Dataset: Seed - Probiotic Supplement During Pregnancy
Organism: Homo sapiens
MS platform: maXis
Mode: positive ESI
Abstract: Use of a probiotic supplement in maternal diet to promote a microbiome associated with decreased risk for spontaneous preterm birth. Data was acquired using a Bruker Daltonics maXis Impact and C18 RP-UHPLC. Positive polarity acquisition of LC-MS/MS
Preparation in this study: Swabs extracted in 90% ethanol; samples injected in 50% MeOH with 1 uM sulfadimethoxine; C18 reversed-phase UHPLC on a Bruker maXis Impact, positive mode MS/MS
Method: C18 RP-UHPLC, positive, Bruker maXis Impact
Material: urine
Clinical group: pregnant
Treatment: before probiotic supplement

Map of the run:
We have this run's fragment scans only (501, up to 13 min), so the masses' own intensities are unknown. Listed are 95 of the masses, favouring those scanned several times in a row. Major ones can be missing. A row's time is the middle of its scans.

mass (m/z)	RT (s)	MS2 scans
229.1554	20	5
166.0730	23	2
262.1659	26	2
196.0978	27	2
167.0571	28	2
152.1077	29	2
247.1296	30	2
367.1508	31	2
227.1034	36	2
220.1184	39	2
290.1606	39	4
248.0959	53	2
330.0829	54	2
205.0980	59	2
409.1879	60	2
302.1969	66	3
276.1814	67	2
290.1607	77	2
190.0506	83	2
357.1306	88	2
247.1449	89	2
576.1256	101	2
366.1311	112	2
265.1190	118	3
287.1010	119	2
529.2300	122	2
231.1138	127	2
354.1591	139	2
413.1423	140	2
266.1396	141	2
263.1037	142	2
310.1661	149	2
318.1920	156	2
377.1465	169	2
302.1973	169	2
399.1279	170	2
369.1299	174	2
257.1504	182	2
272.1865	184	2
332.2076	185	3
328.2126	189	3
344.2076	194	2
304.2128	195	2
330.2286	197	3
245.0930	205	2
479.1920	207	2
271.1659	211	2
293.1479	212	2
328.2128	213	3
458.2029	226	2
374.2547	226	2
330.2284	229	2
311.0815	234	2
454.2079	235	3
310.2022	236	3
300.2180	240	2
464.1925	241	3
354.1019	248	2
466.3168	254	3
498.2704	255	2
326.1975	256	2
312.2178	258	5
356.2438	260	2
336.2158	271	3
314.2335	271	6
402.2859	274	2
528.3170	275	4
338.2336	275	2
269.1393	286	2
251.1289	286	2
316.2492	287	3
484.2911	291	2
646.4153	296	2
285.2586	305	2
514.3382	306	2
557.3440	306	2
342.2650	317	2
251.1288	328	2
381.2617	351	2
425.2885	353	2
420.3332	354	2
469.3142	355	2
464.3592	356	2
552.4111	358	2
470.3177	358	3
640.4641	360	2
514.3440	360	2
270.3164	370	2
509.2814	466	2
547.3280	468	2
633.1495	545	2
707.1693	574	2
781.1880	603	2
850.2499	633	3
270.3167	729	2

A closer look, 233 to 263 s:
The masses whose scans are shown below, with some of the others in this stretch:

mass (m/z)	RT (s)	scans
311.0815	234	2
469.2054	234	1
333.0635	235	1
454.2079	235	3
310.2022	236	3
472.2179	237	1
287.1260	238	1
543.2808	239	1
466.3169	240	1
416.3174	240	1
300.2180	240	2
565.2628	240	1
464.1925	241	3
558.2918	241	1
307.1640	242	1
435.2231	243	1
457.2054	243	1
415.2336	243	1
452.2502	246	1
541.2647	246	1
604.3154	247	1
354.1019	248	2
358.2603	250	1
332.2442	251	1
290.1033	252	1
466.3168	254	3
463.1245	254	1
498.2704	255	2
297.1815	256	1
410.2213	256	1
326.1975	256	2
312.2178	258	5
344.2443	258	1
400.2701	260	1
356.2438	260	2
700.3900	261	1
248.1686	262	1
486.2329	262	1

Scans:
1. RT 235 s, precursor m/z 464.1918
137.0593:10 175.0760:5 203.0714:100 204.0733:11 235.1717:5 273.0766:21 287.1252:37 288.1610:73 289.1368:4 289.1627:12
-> Ion C23H30NO9+, likely [M+H]+ of C23H29NO9; structure open. Class: Organooxygen compounds. A better scan would help confirm this.
Possible structures for C23H29NO9 [M+H]+ (probability): COc1cc(C=CC=CC(=O)N2CCCCC2)ccc1OC1OC(C(=O)O)C(O)C(O)C1O (in silico) 16% | not listed 84%
Annotated peaks: m/z 175.0760 C11H11O2+ | m/z 203.0714 C12H11O3+ | m/z 273.0766 C15H13O5+ (loss of C8H17NO4) | m/z 288.1610 C17H22NO3+ (loss of C6H8O6)

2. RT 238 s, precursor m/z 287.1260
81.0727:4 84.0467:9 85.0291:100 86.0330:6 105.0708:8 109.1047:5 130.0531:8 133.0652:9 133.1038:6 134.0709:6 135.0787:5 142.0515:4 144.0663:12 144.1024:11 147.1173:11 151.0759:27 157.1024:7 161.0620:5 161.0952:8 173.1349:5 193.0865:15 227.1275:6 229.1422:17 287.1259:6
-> Best ion formula, uncertain: C15H20NaO4+.
Annotated peaks: m/z 85.0291 C4H5O2+ | m/z 105.0708 C8H9+ (loss of C7H11NaO4) | m/z 133.0652 C9H9O+ (loss of C6H11NaO3) | m/z 135.0787 C7H12NaO+ (loss of C8H8O3) | m/z 147.1173 C11H15+ (loss of C4H5NaO4) | m/z 151.0759 C9H11O2+ (loss of C6H9NaO2) | m/z 157.1024 C12H13+ (loss of C3H7NaO4) | m/z 161.0952 C9H14NaO+ (loss of C6H6O3) | m/z 193.0865 C11H13O3+ (loss of C4H7NaO) | m/z 287.1259 precursor

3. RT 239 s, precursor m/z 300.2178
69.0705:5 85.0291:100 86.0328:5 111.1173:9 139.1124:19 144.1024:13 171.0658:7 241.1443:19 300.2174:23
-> Level 3: CAR 9:1 | C16H29NO4 | [M+H]+.
Annotated peaks: m/z 69.0705 C5H9+ | m/z 85.0291 C4H5O2+ | m/z 111.1173 C8H15+ (loss of C8H15NO4) | m/z 139.1124 C9H15O+ (loss of C7H15NO3) | m/z 144.1024 C7H14NO2+ (loss of C9H16O2) | m/z 171.0658 C8H11O4+ (loss of C8H19N) | m/z 241.1443 C13H21O4+ (loss of C3H9N) | m/z 300.2174 precursor

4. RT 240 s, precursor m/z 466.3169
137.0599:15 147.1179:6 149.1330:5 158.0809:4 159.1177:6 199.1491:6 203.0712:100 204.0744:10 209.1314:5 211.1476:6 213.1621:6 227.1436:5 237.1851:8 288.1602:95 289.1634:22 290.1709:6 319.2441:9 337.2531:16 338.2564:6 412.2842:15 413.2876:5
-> Best ion formula, uncertain: C26H44NO6+. A better scan would help confirm this.
Annotated peaks: m/z 137.0599 C8H9O2+ | m/z 147.1179 C11H15+ | m/z 149.1330 C11H17+ | m/z 159.1177 C12H15+ | m/z 199.1491 C15H19+ | m/z 203.0712 C12H11O3+ | m/z 227.1436 C16H19O+ | m/z 237.1851 C15H25O2+ | m/z 319.2441 C24H31+ | m/z 337.2531 C24H33O+ | m/z 412.2842 C23H40O6+•

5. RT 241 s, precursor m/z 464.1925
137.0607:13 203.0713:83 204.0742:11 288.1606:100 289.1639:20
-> Ion C23H30NO9+, likely [M+H]+ of C23H29NO9; structure open.
Possible structures for C23H29NO9 [M+H]+ (probability): COc1cc(C=CC=CC(=O)N2CCCCC2)ccc1OC1OC(C(=O)O)C(O)C(O)C1O (in silico) 21% | COc1ccc(C=CC=CC(=O)N2CCCCC2)cc1OC1OC(C(=O)O)C(O)C(O)C1O (in silico) 3% | not listed 76%
Annotated peaks: m/z 137.0607 C8H9O2+ | m/z 203.0713 C12H11O3+ | m/z 288.1606 C17H22NO3+ (loss of C6H8O6)

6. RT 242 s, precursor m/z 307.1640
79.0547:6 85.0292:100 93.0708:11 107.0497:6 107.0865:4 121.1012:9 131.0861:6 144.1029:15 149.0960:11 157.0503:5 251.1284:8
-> The ion is C14H24N2NaO4+. Class: Carboxylic acids and derivatives. This ion alone may not settle the call.
Annotated peaks: m/z 79.0547 C6H7+ | m/z 85.0292 C4H5O2+ | m/z 93.0708 C7H9+ | m/z 107.0497 C7H7O+ | m/z 107.0865 C8H11+ | m/z 121.1012 C9H13+ (loss of C5H11N2NaO4) | m/z 131.0861 C10H11+ | m/z 144.1029 C7H14NO2+ (loss of C7H10NNaO2) | m/z 149.0960 C10H13O+ (loss of C4H11N2NaO3) | m/z 157.0503 C7H9O4+ (loss of C7H15N2Na) | m/z 251.1284 C14H19O4+

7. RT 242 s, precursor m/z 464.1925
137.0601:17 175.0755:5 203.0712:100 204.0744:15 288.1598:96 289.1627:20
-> Ion C23H30NO9+, likely [M+H]+ of C23H29NO9; structure open. Class: Organooxygen compounds.
Possible structures for C23H29NO9 [M+H]+ (probability): COc1cc(C=CC=CC(=O)N2CCCCC2)ccc1OC1OC(C(=O)O)C(O)C(O)C1O (in silico) 21% | COc1ccc(C=CC=CC(=O)N2CCCCC2)cc1OC1OC(C(=O)O)C(O)C(O)C1O (in silico) 3% | not listed 76%
Annotated peaks: m/z 137.0601 C8H9O2+ | m/z 175.0755 C11H11O2+ | m/z 203.0712 C12H11O3+ | m/z 288.1598 C17H22NO3+ (loss of C6H8O6)

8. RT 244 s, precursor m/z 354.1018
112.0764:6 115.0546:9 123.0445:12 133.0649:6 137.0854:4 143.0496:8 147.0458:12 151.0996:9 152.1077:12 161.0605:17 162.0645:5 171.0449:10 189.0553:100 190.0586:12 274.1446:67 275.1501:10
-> Ion C16H20NO6S+, likely [M+H]+ of C16H19NO6S; structure open.
Possible structures for C16H19NO6S [M+H]+ (probability): O=C(C=CC=Cc1ccc(O)c(OS(=O)(=O)O)c1)N1CCCCC1 (in silico) 8% | O=C(C=CC=Cc1ccc(OS(=O)(=O)O)c(O)c1)N1CCCCC1 (in silico) 7% | not listed 85%
Annotated peaks: m/z 112.0764 C6H10NO+ | m/z 115.0546 C9H7+ | m/z 123.0445 C7H7O2+ | m/z 133.0649 C9H9O+ | m/z 143.0496 C10H7O+ | m/z 152.1077 C9H14NO+ | m/z 161.0605 C10H9O2+ (loss of C6H11NO4S) | m/z 171.0449 C11H7O2+ (loss of C5H13NO4S) | m/z 189.0553 C11H9O3+ (loss of C5H11NO3S) | m/z 274.1446 C16H20NO3+ (loss of SO3)

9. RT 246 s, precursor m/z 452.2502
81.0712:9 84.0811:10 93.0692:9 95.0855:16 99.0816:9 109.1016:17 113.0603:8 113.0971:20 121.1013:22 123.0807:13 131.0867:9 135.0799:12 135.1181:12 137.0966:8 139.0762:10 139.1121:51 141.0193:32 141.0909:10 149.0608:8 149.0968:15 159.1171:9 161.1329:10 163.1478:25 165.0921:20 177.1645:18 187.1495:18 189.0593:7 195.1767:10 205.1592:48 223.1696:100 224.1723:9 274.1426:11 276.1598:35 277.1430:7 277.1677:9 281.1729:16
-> Ion C20H38NO10+, likely [M+NH4]+ of C20H34O10; structure open.
Annotated peaks: m/z 81.0712 C6H9+ | m/z 95.0855 C7H11+ | m/z 99.0816 C6H11O+ | m/z 109.1016 C8H13+ | m/z 113.0603 C6H9O2+ | m/z 113.0971 C7H13O+ | m/z 121.1013 C9H13+ | m/z 123.0807 C8H11O+ | m/z 131.0867 C10H11+ | m/z 135.1181 C10H15+ | m/z 137.0966 C9H13O+ | m/z 139.0762 C8H11O2+ | m/z 139.1121 C9H15O+ | m/z 141.0193 C6H5O4+ | m/z 141.0909 C8H13O2+ | m/z 149.0608 C9H9O2+ | m/z 149.0968 C10H13O+ | m/z 159.1171 C12H15+ | m/z 161.1329 C12H17+ | m/z 165.0921 C10H13O2+ | m/z 177.1645 C13H21+ | m/z 187.1495 C14H19+ | m/z 205.1592 C14H21O+ | m/z 223.1696 C14H23O2+

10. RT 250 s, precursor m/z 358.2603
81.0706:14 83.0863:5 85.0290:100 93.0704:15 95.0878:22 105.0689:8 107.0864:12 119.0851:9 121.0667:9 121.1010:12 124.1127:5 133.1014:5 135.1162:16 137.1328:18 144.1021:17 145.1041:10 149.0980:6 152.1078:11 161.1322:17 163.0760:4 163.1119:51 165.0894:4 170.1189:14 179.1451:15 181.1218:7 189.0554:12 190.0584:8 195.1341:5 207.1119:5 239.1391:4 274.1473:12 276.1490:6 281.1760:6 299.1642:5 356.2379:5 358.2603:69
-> acylcarnitine; CAR 12:1;O; C19H35NO5; [M+H]+.
Annotated peaks: m/z 81.0706 C6H9+ | m/z 83.0863 C6H11+ | m/z 85.0290 C4H5O2+ | m/z 93.0704 C7H9+ | m/z 107.0864 C8H11+ | m/z 121.1010 C9H13+ | m/z 124.1127 C8H14N+ | m/z 133.1014 C10H13+ | m/z 137.1328 C10H17+ | m/z 144.1021 C7H14NO2+ | m/z 152.1078 C9H14NO+ | m/z 163.0760 C10H11O2+ | m/z 163.1119 C11H15O+ | m/z 170.1189 C9H16NO2+ (loss of C10H20O3) | m/z 281.1760 C16H25O4+ | m/z 358.2603 precursor

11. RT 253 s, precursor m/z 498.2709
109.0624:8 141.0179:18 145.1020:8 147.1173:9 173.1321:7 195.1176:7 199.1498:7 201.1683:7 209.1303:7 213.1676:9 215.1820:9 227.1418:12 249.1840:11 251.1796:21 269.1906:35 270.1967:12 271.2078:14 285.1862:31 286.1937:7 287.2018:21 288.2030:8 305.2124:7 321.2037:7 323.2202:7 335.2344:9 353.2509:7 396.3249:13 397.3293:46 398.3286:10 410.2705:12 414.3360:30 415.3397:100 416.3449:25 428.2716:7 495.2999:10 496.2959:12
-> The ion is C25H40NO9+. A better scan would help confirm this. Some main peaks are unassigned, so the spectrum may be mixed.

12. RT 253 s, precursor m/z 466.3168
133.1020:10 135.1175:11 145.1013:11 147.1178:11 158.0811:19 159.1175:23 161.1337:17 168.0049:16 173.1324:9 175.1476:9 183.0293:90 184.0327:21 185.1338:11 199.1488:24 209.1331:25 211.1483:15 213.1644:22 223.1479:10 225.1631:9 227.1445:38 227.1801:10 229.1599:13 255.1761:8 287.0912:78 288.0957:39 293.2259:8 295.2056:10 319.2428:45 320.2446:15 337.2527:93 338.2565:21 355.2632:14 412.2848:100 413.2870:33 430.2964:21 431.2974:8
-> [M+H]+ of C26H43NO6; probably glycocholic acid, CC(CCC(=O)NCC(=O)O)C1CCC2C3C(O)CC4CC(O)CCC4(C)C3CC(O)C12C or a near isomer. Class: Steroids and steroid derivatives.
Annotated peaks: m/z 133.1020 C10H13+ | m/z 135.1175 C10H15+ | m/z 145.1013 C11H13+ | m/z 147.1178 C11H15+ | m/z 158.0811 C7H12NO3+ | m/z 159.1175 C12H15+ | m/z 161.1337 C12H17+ | m/z 173.1324 C13H17+ | m/z 183.0293 C8H7O5+ | m/z 185.1338 C14H17+ | m/z 199.1488 C15H19+ | m/z 209.1331 C16H17+ | m/z 211.1483 C16H19+ | m/z 213.1644 C16H21+ | m/z 227.1445 C16H19O+ | m/z 227.1801 C17H23+ | m/z 229.1599 C16H21O+ | m/z 255.1761 C18H23O+ | m/z 319.2428 C24H31+ | m/z 337.2527 C24H33O+ | m/z 355.2632 C24H35O2+ | m/z 430.2964 C26H40NO4+ (loss of 2 H2O)

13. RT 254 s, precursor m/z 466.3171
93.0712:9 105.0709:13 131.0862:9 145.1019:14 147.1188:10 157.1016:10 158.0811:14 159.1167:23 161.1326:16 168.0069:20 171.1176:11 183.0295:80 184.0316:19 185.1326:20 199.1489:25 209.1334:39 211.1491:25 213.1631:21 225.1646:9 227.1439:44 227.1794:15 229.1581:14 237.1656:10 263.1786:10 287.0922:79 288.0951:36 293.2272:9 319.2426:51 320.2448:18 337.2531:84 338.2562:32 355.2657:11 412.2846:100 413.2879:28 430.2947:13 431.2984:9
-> Tentative: glycocholic acid (C26H43NO6, [M+H]+), C12C(O)CC3CC(O)CCC3(C)C1CC(O)C1(C)C(C(C)CCC(=O)NCC(=O)O)CCC21, or a close isomer. Alternative with the same formula: glycohyocholic acid (CC(CCC(=O)NCC(=O)O)C1CCC2C3C(O)C(O)C4CC(O)CCC4(C)C3CCC12C).
Annotated peaks: m/z 105.0709 C8H9+ | m/z 131.0862 C10H11+ | m/z 145.1019 C11H13+ | m/z 157.1016 C12H13+ | m/z 158.0811 C7H12NO3+ | m/z 159.1167 C12H15+ | m/z 161.1326 C12H17+ | m/z 171.1176 C13H15+ | m/z 185.1326 C14H17+ | m/z 199.1489 C15H19+ | m/z 209.1334 C16H17+ | m/z 211.1491 C16H19+ | m/z 225.1646 C17H21+ | m/z 227.1439 C16H19O+ | m/z 227.1794 C17H23+ | m/z 237.1656 C18H21+ | m/z 319.2426 C24H31+ | m/z 337.2531 C24H33O+

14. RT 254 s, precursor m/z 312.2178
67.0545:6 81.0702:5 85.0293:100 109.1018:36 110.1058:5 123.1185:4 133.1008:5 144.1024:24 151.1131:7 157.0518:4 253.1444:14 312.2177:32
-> CAR 10:2, C17H29NO4, [M+H]+; acylcarnitine by its class-specific fragments.
Annotated peaks: m/z 67.0545 C5H7+ | m/z 81.0702 C6H9+ | m/z 85.0293 C4H5O2+ | m/z 109.1018 C8H13+ | m/z 144.1024 C7H14NO2+ (loss of C10H16O2) | m/z 151.1131 C10H15O+ (loss of C7H15NO3) | m/z 253.1444 C14H21O4+ (loss of C3H9N) | m/z 312.2177 precursor

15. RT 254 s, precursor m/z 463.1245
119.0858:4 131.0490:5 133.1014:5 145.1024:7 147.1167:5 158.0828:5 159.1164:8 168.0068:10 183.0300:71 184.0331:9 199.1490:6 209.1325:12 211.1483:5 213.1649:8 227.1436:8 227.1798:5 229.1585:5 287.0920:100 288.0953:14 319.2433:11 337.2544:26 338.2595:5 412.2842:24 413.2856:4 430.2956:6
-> The ion is C22H23O11+. Class: Flavonoids.
Annotated peaks: m/z 119.0858 C9H11+ | m/z 131.0490 C9H7O+ | m/z 133.1014 C10H13+ | m/z 145.1024 C11H13+ | m/z 147.1167 C11H15+ | m/z 168.0068 C7H4O5+• | m/z 183.0300 C8H7O5+ | m/z 199.1490 C15H19+ | m/z 209.1325 C16H17+ | m/z 211.1483 C16H19+ | m/z 227.1436 C16H19O+ | m/z 287.0920 C16H15O5+ (loss of C6H8O6)

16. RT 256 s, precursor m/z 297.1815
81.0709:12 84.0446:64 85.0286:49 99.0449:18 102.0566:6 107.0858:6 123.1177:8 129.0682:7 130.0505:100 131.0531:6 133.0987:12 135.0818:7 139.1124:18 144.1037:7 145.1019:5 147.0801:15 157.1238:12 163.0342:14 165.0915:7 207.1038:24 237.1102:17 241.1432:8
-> The ion is C15H25N2O4+. Class: Carboxylic acids and derivatives.
Annotated peaks: m/z 81.0709 C6H9+ | m/z 84.0446 C4H6NO+ | m/z 85.0286 C4H5O2+ | m/z 99.0449 C5H7O2+ (loss of C10H18N2O2) | m/z 107.0858 C8H11+ (loss of C7H14N2O4) | m/z 123.1177 C9H15+ (loss of C6H10N2O4) | m/z 130.0505 C5H8NO3+ (loss of C10H17NO) | m/z 133.0987 C5H13N2O2+ (loss of C10H12O2) | m/z 135.0818 C9H11O+ (loss of C6H14N2O3) | m/z 139.1124 C9H15O+ (loss of C6H10N2O3) | m/z 145.1019 C11H13+ (loss of C4H12N2O4) | m/z 157.1238 C9H17O2+ (loss of C6H8N2O2) | m/z 165.0915 C10H13O2+ (loss of C5H12N2O2)

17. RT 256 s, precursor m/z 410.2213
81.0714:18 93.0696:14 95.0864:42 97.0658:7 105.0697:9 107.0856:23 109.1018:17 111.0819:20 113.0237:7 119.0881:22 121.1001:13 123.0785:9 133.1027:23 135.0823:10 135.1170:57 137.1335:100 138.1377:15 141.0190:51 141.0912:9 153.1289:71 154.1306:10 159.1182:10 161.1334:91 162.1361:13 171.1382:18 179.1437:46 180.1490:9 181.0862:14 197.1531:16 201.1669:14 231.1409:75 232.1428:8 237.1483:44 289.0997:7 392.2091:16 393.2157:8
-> Fragments with one fitting formula: 161.1334 C12H17+, 159.1182 C12H15+, 153.1289 C10H17O+, 137.1335 C10H17+, 135.1170 C10H15+, 113.0237 C5H5O3+, 109.1018 C8H13+, 107.0856 C8H11+, 105.0697 C8H9+, 97.0658 C6H9O+, 95.0864 C7H11+, 93.0696 C7H9+. No confident formula. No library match.

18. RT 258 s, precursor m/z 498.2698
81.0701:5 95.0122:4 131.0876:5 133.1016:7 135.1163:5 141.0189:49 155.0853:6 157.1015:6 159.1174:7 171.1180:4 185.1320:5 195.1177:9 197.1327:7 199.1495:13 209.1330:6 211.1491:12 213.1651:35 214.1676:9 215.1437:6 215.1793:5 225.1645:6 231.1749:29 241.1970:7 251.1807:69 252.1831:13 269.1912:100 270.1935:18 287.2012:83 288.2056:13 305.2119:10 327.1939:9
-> Ion C25H40NO9+, likely [M+NH4]+ of C25H36O9; structure open.
Possible structures for C25H36O9 [M+NH4]+ (probability): 11-Oxo-androsterone glucuronide, CC12CC(=O)C3C(CCC4CC(OC5OC(C(=O)O)C(O)C(O)C5O)CCC43C)C1CCC2=O 10% | not listed 90%
Annotated peaks: m/z 81.0701 C6H9+ | m/z 133.1016 C10H13+ | m/z 141.0189 C6H5O4+ | m/z 157.1015 C12H13+ | m/z 159.1174 C12H15+ | m/z 171.1180 C13H15+ | m/z 195.1177 C15H15+ | m/z 197.1327 C15H17+ | m/z 199.1495 C15H19+ | m/z 209.1330 C16H17+ | m/z 211.1491 C16H19+ | m/z 213.1651 C16H21+ | m/z 215.1437 C15H19O+ | m/z 225.1645 C17H21+ | m/z 231.1749 C16H23O+ | m/z 241.1970 C18H25+ | m/z 251.1807 C19H23+ | m/z 269.1912 C19H25O+ | m/z 287.2012 C19H27O2+ | m/z 305.2119 C19H29O3+ (loss of C6H11NO6)

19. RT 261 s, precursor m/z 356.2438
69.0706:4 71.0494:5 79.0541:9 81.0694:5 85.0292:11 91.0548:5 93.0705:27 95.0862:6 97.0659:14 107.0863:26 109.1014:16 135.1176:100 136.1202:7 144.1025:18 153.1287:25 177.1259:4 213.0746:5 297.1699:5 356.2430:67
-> Ion C19H34NO5+, likely [M+H]+ of C19H33NO5; structure open.
Annotated peaks: m/z 69.0706 C5H9+ | m/z 71.0494 C4H7O+ | m/z 79.0541 C6H7+ | m/z 81.0694 C6H9+ | m/z 85.0292 C4H5O2+ | m/z 91.0548 C7H7+ | m/z 93.0705 C7H9+ | m/z 95.0862 C7H11+ | m/z 97.0659 C6H9O+ | m/z 107.0863 C8H11+ | m/z 109.1014 C8H13+ | m/z 135.1176 C10H15+ | m/z 144.1025 C7H14NO2+ | m/z 153.1287 C10H17O+ | m/z 297.1699 C16H25O5+ (loss of C3H9N) | m/z 356.2430 precursor

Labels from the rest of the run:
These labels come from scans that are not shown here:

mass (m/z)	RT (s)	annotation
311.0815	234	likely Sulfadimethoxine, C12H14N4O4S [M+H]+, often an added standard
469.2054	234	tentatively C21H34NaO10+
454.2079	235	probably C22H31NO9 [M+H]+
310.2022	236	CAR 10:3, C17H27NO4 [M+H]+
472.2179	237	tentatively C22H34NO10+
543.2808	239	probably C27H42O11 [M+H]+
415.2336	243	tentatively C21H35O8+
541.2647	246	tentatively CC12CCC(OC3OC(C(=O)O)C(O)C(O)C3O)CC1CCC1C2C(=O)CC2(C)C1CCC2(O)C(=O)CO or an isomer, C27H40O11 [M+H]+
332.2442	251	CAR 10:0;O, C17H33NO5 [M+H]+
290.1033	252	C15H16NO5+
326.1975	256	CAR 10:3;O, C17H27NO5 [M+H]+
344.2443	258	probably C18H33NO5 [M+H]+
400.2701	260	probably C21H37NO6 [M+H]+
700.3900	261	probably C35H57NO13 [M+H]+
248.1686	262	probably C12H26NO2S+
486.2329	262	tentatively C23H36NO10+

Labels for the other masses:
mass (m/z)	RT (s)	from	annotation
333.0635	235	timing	probably [M+Na]+ of the molecule that gives 311.0815 (likely Sulfadimethoxine), often an added standard
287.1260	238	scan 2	tentatively C15H20NaO4+
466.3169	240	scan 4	tentatively C26H44NO6+
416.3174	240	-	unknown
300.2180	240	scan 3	CAR 9:1, C16H29NO4 [M+H]+
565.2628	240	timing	probably [M+Na]+ of the molecule that gives 543.2808 (C27H42O11)
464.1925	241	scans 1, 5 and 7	probably C23H29NO9 [M+H]+
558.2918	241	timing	probably [M+NH4]+ of the molecule that gives 541.2647 (C27H40O11)
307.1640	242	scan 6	probably C14H24N2NaO4+
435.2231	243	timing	probably [M+H]+ of the molecule that gives 452.2502 (C20H34O10)
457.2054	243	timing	probably [M+Na]+ of the molecule that gives 452.2502 (C20H34O10)
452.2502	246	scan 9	probably C20H34O10 [M+NH4]+
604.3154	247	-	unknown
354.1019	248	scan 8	probably C16H19NO6S [M+H]+
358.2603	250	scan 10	CAR 12:1;O, C19H35NO5 [M+H]+
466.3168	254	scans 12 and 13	likely glycocholic acid or an isomer, C26H43NO6 [M+H]+
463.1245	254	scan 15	C22H23O11+
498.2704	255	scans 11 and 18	probably C25H36O9 [M+NH4]+
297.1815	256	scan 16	C15H25N2O4+
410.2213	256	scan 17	unknown
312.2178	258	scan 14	CAR 10:2, C17H29NO4 [M+H]+
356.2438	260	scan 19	probably C19H33NO5 [M+H]+

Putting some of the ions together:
- At 234 s, 2 masses probably come from one molecule, likely Sulfadimethoxine (C12H14N4O4S), often an added standard: 311.0815 [M+H]+ and 333.0635 [M+Na]+.
- At 239 s, 2 masses probably come from one molecule, C27H42O11: 543.2808 [M+H]+ and 565.2628 [M+Na]+.
- At 246 s, 3 masses probably come from one molecule, C20H34O10: 452.2502 [M+NH4]+, 435.2231 [M+H]+ and 457.2054 [M+Na]+.
- At 246 s, 2 masses probably come from one molecule, tentatively CC12CCC(OC3OC(C(=O)O)C(O)C(O)C3O)CC1CCC1C2C(=O)CC2(C)C1CCC2(O)C(=O)CO or an isomer (C27H40O11): 541.2647 [M+H]+ and 558.2918 [M+NH4]+.